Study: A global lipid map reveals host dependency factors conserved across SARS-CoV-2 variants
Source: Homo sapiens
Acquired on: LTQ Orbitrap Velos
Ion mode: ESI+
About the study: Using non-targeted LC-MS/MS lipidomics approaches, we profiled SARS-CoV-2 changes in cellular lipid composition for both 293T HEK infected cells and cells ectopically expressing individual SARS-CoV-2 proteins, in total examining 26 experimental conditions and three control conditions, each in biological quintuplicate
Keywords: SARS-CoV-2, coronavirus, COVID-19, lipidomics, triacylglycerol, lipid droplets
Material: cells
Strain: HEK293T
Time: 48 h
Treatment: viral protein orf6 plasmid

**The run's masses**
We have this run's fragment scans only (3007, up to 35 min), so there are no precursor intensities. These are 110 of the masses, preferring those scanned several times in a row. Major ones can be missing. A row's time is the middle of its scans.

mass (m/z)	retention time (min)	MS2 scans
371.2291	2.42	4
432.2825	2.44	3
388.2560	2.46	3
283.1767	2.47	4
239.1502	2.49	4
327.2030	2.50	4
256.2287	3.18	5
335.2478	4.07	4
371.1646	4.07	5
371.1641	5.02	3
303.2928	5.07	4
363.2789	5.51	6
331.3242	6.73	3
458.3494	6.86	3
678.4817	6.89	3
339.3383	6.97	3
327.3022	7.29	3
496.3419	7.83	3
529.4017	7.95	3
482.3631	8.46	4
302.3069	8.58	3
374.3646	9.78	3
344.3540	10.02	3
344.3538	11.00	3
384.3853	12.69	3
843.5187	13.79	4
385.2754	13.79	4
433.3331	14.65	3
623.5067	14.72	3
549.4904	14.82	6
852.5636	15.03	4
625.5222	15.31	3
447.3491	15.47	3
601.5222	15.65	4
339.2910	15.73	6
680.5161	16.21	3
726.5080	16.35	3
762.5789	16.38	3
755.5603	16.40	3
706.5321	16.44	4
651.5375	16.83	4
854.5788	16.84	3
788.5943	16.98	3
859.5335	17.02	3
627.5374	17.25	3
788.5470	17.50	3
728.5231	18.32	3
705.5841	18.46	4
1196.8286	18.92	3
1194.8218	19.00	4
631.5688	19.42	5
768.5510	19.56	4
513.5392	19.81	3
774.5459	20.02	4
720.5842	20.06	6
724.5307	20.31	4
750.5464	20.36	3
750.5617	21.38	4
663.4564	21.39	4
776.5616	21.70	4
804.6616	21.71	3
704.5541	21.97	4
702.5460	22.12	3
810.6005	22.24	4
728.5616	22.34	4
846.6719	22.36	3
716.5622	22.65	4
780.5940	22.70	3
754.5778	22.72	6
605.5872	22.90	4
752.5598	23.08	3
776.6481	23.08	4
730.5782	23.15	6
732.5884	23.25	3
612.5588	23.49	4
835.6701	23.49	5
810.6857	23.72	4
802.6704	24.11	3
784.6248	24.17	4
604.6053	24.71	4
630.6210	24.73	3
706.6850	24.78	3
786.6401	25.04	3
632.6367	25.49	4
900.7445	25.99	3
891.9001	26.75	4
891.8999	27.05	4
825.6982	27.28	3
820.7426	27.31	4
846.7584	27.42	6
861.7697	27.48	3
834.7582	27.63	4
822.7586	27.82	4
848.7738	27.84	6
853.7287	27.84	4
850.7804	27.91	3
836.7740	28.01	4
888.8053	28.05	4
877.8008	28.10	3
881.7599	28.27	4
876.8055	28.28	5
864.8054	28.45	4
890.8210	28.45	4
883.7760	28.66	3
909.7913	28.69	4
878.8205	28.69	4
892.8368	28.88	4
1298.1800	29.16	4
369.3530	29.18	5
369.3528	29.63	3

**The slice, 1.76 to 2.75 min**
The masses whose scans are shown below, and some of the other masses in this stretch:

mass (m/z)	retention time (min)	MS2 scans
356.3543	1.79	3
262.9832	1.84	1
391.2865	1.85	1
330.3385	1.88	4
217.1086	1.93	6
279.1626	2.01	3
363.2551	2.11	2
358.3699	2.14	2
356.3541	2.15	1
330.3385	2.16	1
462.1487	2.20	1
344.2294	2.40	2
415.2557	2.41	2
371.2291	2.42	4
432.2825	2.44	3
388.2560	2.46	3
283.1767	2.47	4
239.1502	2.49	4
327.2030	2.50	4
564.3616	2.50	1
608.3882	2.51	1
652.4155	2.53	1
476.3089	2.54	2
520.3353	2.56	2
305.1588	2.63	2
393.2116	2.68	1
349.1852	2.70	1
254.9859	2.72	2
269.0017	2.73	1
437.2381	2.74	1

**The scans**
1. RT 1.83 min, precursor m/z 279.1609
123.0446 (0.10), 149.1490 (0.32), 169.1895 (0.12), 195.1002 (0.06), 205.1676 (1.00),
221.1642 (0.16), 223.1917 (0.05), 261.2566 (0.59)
Ion formula probably C16H23O4+. A better scan would help confirm this. Some main peaks are unassigned, so the spectrum may be mixed.

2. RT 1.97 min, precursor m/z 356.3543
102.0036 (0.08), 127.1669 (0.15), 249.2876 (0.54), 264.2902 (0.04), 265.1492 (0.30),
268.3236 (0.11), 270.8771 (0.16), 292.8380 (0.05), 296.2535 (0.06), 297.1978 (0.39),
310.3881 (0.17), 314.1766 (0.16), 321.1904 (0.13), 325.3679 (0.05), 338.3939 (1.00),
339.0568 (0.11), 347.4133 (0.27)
Ion formula probably C22H46NO2+. A better scan would help confirm this. Some main peaks are unassigned, so the spectrum may be mixed.

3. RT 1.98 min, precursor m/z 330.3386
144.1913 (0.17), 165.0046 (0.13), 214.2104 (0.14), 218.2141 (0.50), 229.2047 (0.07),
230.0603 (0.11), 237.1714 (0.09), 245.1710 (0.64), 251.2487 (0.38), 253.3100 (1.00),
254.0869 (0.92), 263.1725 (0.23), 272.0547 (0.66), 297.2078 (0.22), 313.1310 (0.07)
Ion formula probably C20H44NO2+. A better scan would help confirm this. Some main peaks are unassigned, so the spectrum may be mixed.

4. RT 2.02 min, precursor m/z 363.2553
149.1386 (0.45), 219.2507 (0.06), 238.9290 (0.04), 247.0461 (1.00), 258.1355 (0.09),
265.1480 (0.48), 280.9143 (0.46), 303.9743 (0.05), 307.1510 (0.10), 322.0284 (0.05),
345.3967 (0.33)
Ion formula probably C22H35O4+. A better scan would help confirm this. Some main peaks are unassigned, so the spectrum may be mixed.

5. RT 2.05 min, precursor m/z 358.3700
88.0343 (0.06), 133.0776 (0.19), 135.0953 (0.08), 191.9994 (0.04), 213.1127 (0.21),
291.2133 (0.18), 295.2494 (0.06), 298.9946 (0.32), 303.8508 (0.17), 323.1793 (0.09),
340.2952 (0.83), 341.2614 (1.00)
Ion formula probably C22H48NO2+. A better scan would help confirm this. Some main peaks are unassigned, so the spectrum may be mixed.

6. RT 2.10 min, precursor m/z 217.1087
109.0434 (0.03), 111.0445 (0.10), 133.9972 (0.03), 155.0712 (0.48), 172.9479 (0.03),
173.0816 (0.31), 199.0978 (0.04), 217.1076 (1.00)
Fragments with one fitting formula: 173.0816 C8H13O4+, 155.0712 C8H11O3+, 111.0445 C6H7O2+.

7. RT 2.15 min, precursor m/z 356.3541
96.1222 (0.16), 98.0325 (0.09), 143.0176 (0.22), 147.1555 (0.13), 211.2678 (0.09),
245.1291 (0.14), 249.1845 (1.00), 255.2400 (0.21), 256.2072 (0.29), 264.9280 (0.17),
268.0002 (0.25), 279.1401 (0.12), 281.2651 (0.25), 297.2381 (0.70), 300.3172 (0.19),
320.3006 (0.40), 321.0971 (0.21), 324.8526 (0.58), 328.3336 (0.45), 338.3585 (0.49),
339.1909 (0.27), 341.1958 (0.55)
Ion formula probably C22H46NO2+. Some main peaks are unassigned, so the spectrum may be mixed.

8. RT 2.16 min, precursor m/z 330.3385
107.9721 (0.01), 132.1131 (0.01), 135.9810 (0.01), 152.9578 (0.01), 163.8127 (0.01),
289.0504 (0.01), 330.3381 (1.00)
Ion formula probably C20H44NO2+. A better scan would help confirm this.

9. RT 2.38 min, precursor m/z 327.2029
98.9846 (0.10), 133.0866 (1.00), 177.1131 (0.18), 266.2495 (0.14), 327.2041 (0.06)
Tentatively heptaethylene glycol, OCCOCCOCCOCCOCCOCCOCCO (C14H30O8, [M+H]+). A better scan would help confirm this.
Candidates for C14H30O8 [M+H]+, with the chance of each:
  heptaethylene glycol, OCCOCCOCCOCCOCCOCCOCCO 0.54
  other 0.46
Assigned peaks:
  m/z 327.2041 C14H31O8+ precursor
  m/z 177.1131 C8H17O4+
  m/z 133.0866 C6H13O3+

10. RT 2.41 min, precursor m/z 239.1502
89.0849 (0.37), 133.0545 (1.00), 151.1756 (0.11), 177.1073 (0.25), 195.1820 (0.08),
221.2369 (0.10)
The ion is C10H23O6+. A better scan would help confirm this. Some main peaks are unassigned, so the spectrum may be mixed.

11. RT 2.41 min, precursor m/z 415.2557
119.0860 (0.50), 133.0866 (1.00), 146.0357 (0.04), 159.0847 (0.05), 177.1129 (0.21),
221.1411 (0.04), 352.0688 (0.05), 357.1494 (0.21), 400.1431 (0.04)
[M+H]+ of C18H38O10, probably Nonaethylene glycol, OCCOCCOCCOCCOCCOCCOCCOCCOCCO.
Candidates for C18H38O10 [M+H]+, with the chance of each:
  Nonaethylene glycol, OCCOCCOCCOCCOCCOCCOCCOCCOCCO 0.77
  COCOCOCCCOCOCCCOCOCCCOCCOCCO 0.04
  other 0.19
Assigned peaks:
  m/z 177.1129 C8H17O4+ (*CCOCCOCCOCCO)
  m/z 133.0866 C6H13O3+ (*CCOCCOCCO)
  m/z 119.0860 C9H11+

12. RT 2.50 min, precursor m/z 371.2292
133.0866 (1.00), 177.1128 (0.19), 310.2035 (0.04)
Tentatively Octaethylene glycol, OCCOCCOCCOCCOCCOCCOCCOCCO (C16H34O9, [M+H]+).
Candidates for C16H34O9 [M+H]+, with the chance of each:
  Octaethylene glycol, OCCOCCOCCOCCOCCOCCOCCOCCO 0.66
  CCOCCOCCOCCOOCCOCCOCCOCCO 0.03
  other 0.31
Assigned peaks:
  m/z 177.1128 C8H17O4+
  m/z 133.0866 C6H13O3+

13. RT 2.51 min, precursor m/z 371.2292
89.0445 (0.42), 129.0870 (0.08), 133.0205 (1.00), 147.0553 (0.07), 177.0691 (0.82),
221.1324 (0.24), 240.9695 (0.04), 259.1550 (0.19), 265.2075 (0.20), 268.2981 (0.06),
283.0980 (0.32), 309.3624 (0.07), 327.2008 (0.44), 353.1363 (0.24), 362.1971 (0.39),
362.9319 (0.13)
The ion is C16H35O9+. A better scan would help confirm this. Some main peaks are unassigned, so the spectrum may be mixed.

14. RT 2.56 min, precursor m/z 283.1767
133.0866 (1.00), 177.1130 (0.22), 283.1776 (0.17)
Tentatively Hexaethylene glycol, OCCOCCOCCOCCOCCOCCO or a related isomer (C12H26O7, [M+H]+). A better scan would help confirm this.
Candidates for C12H26O7 [M+H]+, with the chance of each:
  Hexaethylene glycol, OCCOCCOCCOCCOCCOCCO 0.31
  other 0.69
Assigned peaks:
  m/z 283.1776 C12H27O7+ precursor
  m/z 177.1130 C8H17O4+
  m/z 133.0866 C6H13O3+

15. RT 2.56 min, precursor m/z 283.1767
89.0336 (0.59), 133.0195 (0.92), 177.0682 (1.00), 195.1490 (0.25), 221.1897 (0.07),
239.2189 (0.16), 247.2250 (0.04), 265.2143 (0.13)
Ion formula probably C12H27O7+. A better scan would help confirm this. Some main peaks are unassigned, so the spectrum may be mixed.

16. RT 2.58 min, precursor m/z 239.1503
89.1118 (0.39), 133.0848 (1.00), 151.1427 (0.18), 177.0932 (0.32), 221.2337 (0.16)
The ion is C10H23O6+. A better scan would help confirm this. Some main peaks are unassigned, so the spectrum may be mixed.

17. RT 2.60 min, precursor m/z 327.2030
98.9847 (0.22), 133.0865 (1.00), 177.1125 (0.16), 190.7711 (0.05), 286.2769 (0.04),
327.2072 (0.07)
Ion formula probably C14H31O8+. Another ion of the same compound would help confirm this.
Assigned peaks:
  m/z 177.1125 C8H17O4+
  m/z 133.0865 C6H13O3+

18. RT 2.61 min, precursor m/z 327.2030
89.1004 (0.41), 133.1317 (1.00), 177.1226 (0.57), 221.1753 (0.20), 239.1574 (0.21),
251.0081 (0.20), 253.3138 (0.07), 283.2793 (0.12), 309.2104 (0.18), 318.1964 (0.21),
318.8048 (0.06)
The ion is C14H31O8+. A better scan would help confirm this. Some main peaks are unassigned, so the spectrum may be mixed.

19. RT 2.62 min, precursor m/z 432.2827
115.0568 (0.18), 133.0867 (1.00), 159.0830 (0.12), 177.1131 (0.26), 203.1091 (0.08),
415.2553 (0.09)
This mass peaks at the same time as that of scan 11, and the two masses fit one molecule, C18H38O10, as [M+H]+ there and [M+NH4]+ here. [M+NH4]+ of C18H38O10, probably Nonaethylene glycol, OCCOCCOCCOCCOCCOCCOCCOCCOCCO.
Candidates for C18H38O10 [M+NH4]+, with the chance of each:
  Nonaethylene glycol, OCCOCCOCCOCCOCCOCCOCCOCCOCCO 0.90
  other 0.10
Assigned peaks:
  m/z 415.2553 C18H39O10+
  m/z 177.1131 C8H17O4+ (*CCOCCOCCOCCO)
  m/z 133.0867 C6H13O3+ (*CCOCCOCCO)

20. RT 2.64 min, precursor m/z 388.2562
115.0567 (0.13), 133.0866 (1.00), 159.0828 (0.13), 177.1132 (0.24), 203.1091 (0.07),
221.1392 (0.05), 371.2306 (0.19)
Elutes with scan 12, and the two masses fit one molecule, C16H34O9, as [M+H]+ there and [M+NH4]+ here. [M+NH4]+ of C16H34O9, probably Octaethylene glycol, OCCOCCOCCOCCOCCOCCOCCOCCO.
Candidates for C16H34O9 [M+NH4]+, with the chance of each:
  Octaethylene glycol, OCCOCCOCCOCCOCCOCCOCCOCCO 0.89
  other 0.11
Assigned peaks:
  m/z 177.1132 C8H17O4+ (*CCOCCOCCOCCO)
  m/z 133.0866 C6H13O3+ (*CCOCCOCCO)

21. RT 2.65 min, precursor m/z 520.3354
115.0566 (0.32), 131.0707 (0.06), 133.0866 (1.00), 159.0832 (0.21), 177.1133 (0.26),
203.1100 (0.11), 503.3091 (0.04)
[M+NH4]+ of C22H46O12, probably undecaethylene glycol, OCCOCCOCCOCCOCCOCCOCCOCCOCCOCCOCCO. Likely class: Organooxygen compounds.
Candidates for C22H46O12 [M+NH4]+, with the chance of each:
  undecaethylene glycol, OCCOCCOCCOCCOCCOCCOCCOCCOCCOCCOCCO 0.78
  other 0.22
Assigned peaks:
  m/z 503.3091 C22H47O12+
  m/z 177.1133 C8H17O4+ (*CCOCCOCCOCCO)
  m/z 133.0866 C6H13O3+ (*CCOCCOCCO)
  m/z 131.0707 C6H11O3+

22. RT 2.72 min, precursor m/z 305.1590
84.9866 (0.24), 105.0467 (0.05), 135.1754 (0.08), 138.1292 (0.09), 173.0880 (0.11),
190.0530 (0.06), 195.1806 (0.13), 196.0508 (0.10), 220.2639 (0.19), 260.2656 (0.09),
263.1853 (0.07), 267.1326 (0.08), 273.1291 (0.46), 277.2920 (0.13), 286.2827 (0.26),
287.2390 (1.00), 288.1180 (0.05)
Ion formula probably C12H26NaO7+. Another ion of the same compound would help confirm this. Some main peaks are unassigned, so the spectrum may be mixed.

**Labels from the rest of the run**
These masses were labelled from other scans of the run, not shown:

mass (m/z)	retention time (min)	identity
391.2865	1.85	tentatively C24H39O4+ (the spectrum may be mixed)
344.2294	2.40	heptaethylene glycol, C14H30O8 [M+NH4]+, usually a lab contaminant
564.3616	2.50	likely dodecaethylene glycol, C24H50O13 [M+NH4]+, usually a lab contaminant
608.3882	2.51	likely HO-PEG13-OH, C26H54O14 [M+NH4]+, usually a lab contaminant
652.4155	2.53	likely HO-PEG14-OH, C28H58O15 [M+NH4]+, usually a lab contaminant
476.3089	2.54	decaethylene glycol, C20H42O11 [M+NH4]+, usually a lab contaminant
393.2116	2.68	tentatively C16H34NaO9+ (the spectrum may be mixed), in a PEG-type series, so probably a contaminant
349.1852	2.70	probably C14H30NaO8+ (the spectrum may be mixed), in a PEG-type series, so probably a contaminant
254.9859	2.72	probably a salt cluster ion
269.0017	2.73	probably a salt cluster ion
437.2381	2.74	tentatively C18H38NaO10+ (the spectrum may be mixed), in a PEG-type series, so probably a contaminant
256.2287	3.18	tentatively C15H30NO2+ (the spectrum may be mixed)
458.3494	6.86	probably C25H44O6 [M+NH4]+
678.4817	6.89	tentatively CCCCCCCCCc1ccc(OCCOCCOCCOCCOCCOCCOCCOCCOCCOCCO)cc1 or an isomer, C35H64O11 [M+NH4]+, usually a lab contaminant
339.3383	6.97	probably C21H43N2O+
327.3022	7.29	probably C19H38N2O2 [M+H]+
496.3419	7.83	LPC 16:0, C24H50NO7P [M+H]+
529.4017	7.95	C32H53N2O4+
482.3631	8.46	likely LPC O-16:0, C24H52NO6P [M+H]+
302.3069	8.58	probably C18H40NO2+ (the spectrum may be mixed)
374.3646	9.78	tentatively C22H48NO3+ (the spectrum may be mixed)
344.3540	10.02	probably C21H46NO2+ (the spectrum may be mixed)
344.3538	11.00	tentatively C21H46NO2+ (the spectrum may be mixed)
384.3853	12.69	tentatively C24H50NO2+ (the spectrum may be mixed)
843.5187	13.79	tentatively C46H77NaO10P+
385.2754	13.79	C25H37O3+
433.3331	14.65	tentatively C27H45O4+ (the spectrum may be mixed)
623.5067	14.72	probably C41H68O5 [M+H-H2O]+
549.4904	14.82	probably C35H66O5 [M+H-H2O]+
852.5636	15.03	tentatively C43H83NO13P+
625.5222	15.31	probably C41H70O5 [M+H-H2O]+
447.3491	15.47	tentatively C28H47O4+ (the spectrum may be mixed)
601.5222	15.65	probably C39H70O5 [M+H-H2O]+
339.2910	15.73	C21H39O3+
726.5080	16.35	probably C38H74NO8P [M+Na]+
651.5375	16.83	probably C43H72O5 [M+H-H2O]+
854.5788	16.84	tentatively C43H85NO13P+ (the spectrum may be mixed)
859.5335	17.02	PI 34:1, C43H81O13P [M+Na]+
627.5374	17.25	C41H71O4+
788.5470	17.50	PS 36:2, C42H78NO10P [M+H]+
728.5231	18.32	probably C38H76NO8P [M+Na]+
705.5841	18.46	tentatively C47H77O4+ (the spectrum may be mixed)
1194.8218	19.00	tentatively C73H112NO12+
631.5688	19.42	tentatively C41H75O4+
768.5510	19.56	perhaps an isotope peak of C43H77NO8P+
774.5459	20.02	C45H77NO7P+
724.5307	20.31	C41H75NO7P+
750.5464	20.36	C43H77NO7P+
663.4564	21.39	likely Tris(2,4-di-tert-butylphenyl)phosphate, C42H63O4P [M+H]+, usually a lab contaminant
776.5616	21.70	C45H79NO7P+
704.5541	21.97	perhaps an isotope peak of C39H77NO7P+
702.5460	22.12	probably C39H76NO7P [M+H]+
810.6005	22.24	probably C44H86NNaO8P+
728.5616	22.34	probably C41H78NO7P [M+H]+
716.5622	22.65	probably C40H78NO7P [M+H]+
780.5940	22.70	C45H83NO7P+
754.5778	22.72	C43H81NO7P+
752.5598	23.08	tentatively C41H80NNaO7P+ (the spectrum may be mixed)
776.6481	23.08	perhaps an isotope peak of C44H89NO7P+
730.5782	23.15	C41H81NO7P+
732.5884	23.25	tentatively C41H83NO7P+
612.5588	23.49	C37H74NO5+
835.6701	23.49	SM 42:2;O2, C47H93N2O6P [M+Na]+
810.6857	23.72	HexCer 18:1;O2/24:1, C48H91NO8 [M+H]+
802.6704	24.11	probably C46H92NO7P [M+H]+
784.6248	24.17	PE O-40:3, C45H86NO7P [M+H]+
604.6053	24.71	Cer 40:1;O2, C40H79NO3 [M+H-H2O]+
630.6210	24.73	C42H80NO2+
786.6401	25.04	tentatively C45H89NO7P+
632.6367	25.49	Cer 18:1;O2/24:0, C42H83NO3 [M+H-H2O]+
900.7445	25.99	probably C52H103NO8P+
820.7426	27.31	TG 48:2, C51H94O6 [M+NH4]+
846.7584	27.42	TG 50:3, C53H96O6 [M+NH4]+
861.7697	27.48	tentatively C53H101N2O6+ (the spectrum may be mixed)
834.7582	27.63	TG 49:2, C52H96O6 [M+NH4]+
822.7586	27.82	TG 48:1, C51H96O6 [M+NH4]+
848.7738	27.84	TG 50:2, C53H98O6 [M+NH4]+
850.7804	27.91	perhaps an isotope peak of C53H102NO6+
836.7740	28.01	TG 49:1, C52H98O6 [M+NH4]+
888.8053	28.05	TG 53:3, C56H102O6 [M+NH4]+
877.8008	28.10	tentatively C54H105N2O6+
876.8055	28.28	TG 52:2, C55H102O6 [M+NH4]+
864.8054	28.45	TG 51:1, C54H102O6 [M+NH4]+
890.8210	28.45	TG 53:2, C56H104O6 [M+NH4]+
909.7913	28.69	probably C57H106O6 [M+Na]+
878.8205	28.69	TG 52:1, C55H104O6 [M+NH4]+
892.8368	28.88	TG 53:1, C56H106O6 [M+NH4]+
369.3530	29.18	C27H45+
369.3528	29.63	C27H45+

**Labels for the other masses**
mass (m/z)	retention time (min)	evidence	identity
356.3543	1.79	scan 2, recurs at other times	tentatively C22H46NO2+ (the spectrum may be mixed) (perhaps background, or a peak's tail)
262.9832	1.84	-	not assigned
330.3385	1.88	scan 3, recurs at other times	tentatively C20H44NO2+ (the spectrum may be mixed) (perhaps background, or a peak's tail)
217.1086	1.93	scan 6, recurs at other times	not assigned (perhaps background, or a peak's tail)
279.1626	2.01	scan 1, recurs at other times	tentatively C16H23O4+ (the spectrum may be mixed) (perhaps background, or a peak's tail)
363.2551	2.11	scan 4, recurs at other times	tentatively C22H35O4+ (the spectrum may be mixed) (perhaps background, or a peak's tail)
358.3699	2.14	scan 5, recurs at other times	tentatively C22H48NO2+ (the spectrum may be mixed) (perhaps background, or a peak's tail)
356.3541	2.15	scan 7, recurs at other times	tentatively C22H46NO2+ (the spectrum may be mixed) (perhaps background, or a peak's tail)
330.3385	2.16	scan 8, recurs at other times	tentatively C20H44NO2+ (perhaps background, or a peak's tail)
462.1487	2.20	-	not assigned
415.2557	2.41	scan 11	likely Nonaethylene glycol, C18H38O10 [M+H]+, usually a lab contaminant
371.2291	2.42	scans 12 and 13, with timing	probably [M+H]+ of the molecule that gives 388.2560 (likely Octaethylene glycol), usually a lab contaminant
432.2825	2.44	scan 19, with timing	probably [M+NH4]+ of the molecule that gives 415.2557 (likely Nonaethylene glycol), usually a lab contaminant
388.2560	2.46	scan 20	likely Octaethylene glycol, C16H34O9 [M+NH4]+, usually a lab contaminant
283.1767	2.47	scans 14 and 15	tentatively Hexaethylene glycol or an isomer, C12H26O7 [M+H]+, usually a lab contaminant
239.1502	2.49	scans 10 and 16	probably C10H23O6+ (the spectrum may be mixed), in a PEG-type series, so probably a contaminant
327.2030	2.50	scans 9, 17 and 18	tentatively heptaethylene glycol, C14H30O8 [M+H]+, usually a lab contaminant
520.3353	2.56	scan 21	likely undecaethylene glycol, C22H46O12 [M+NH4]+, usually a lab contaminant
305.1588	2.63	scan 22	tentatively C12H26NaO7+ (the spectrum may be mixed), in a PEG-type series, so probably a contaminant
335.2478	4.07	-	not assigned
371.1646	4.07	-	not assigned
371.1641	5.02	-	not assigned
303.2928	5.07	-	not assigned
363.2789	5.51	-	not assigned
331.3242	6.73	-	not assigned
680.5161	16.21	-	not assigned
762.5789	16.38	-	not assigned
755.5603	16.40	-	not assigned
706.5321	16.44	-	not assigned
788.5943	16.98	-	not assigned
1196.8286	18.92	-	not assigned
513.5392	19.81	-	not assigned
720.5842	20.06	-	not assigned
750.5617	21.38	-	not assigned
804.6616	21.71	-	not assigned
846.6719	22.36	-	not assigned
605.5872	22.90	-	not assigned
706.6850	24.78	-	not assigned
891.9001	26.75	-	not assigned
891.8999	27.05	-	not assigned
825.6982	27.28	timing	probably [M+Na]+ of the molecule that gives 820.7426 (TG 48:2)
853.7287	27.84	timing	probably [M+Na]+ of the molecule that gives 848.7738 (TG 50:2)
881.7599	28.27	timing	probably [M+Na]+ of the molecule that gives 876.8055 (TG 52:2)
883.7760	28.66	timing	probably [M+Na]+ of the molecule that gives 878.8205 (TG 52:1)
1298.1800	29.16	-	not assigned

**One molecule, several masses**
- At 2.41 min, 2 masses probably come from one molecule, likely Nonaethylene glycol (C18H38O10), usually a lab contaminant: 415.2557 [M+H]+ and 432.2825 [M+NH4]+.
- At 2.46 min, 2 masses probably come from one molecule, likely Octaethylene glycol (C16H34O9), usually a lab contaminant: 388.2560 [M+NH4]+ and 371.2291 [M+H]+.
- At 27.31 min, 2 masses probably come from one molecule, TG 48:2 (C51H94O6): 820.7426 [M+NH4]+ and 825.6982 [M+Na]+.
- At 27.84 min, 2 masses probably come from one molecule, TG 50:2 (C53H98O6): 848.7738 [M+NH4]+ and 853.7287 [M+Na]+.
- At 28.28 min, 2 masses probably come from one molecule, TG 52:2 (C55H102O6): 876.8055 [M+NH4]+ and 881.7599 [M+Na]+.
- At 28.69 min, 2 masses probably come from one molecule, TG 52:1 (C55H104O6): 878.8205 [M+NH4]+ and 883.7760 [M+Na]+.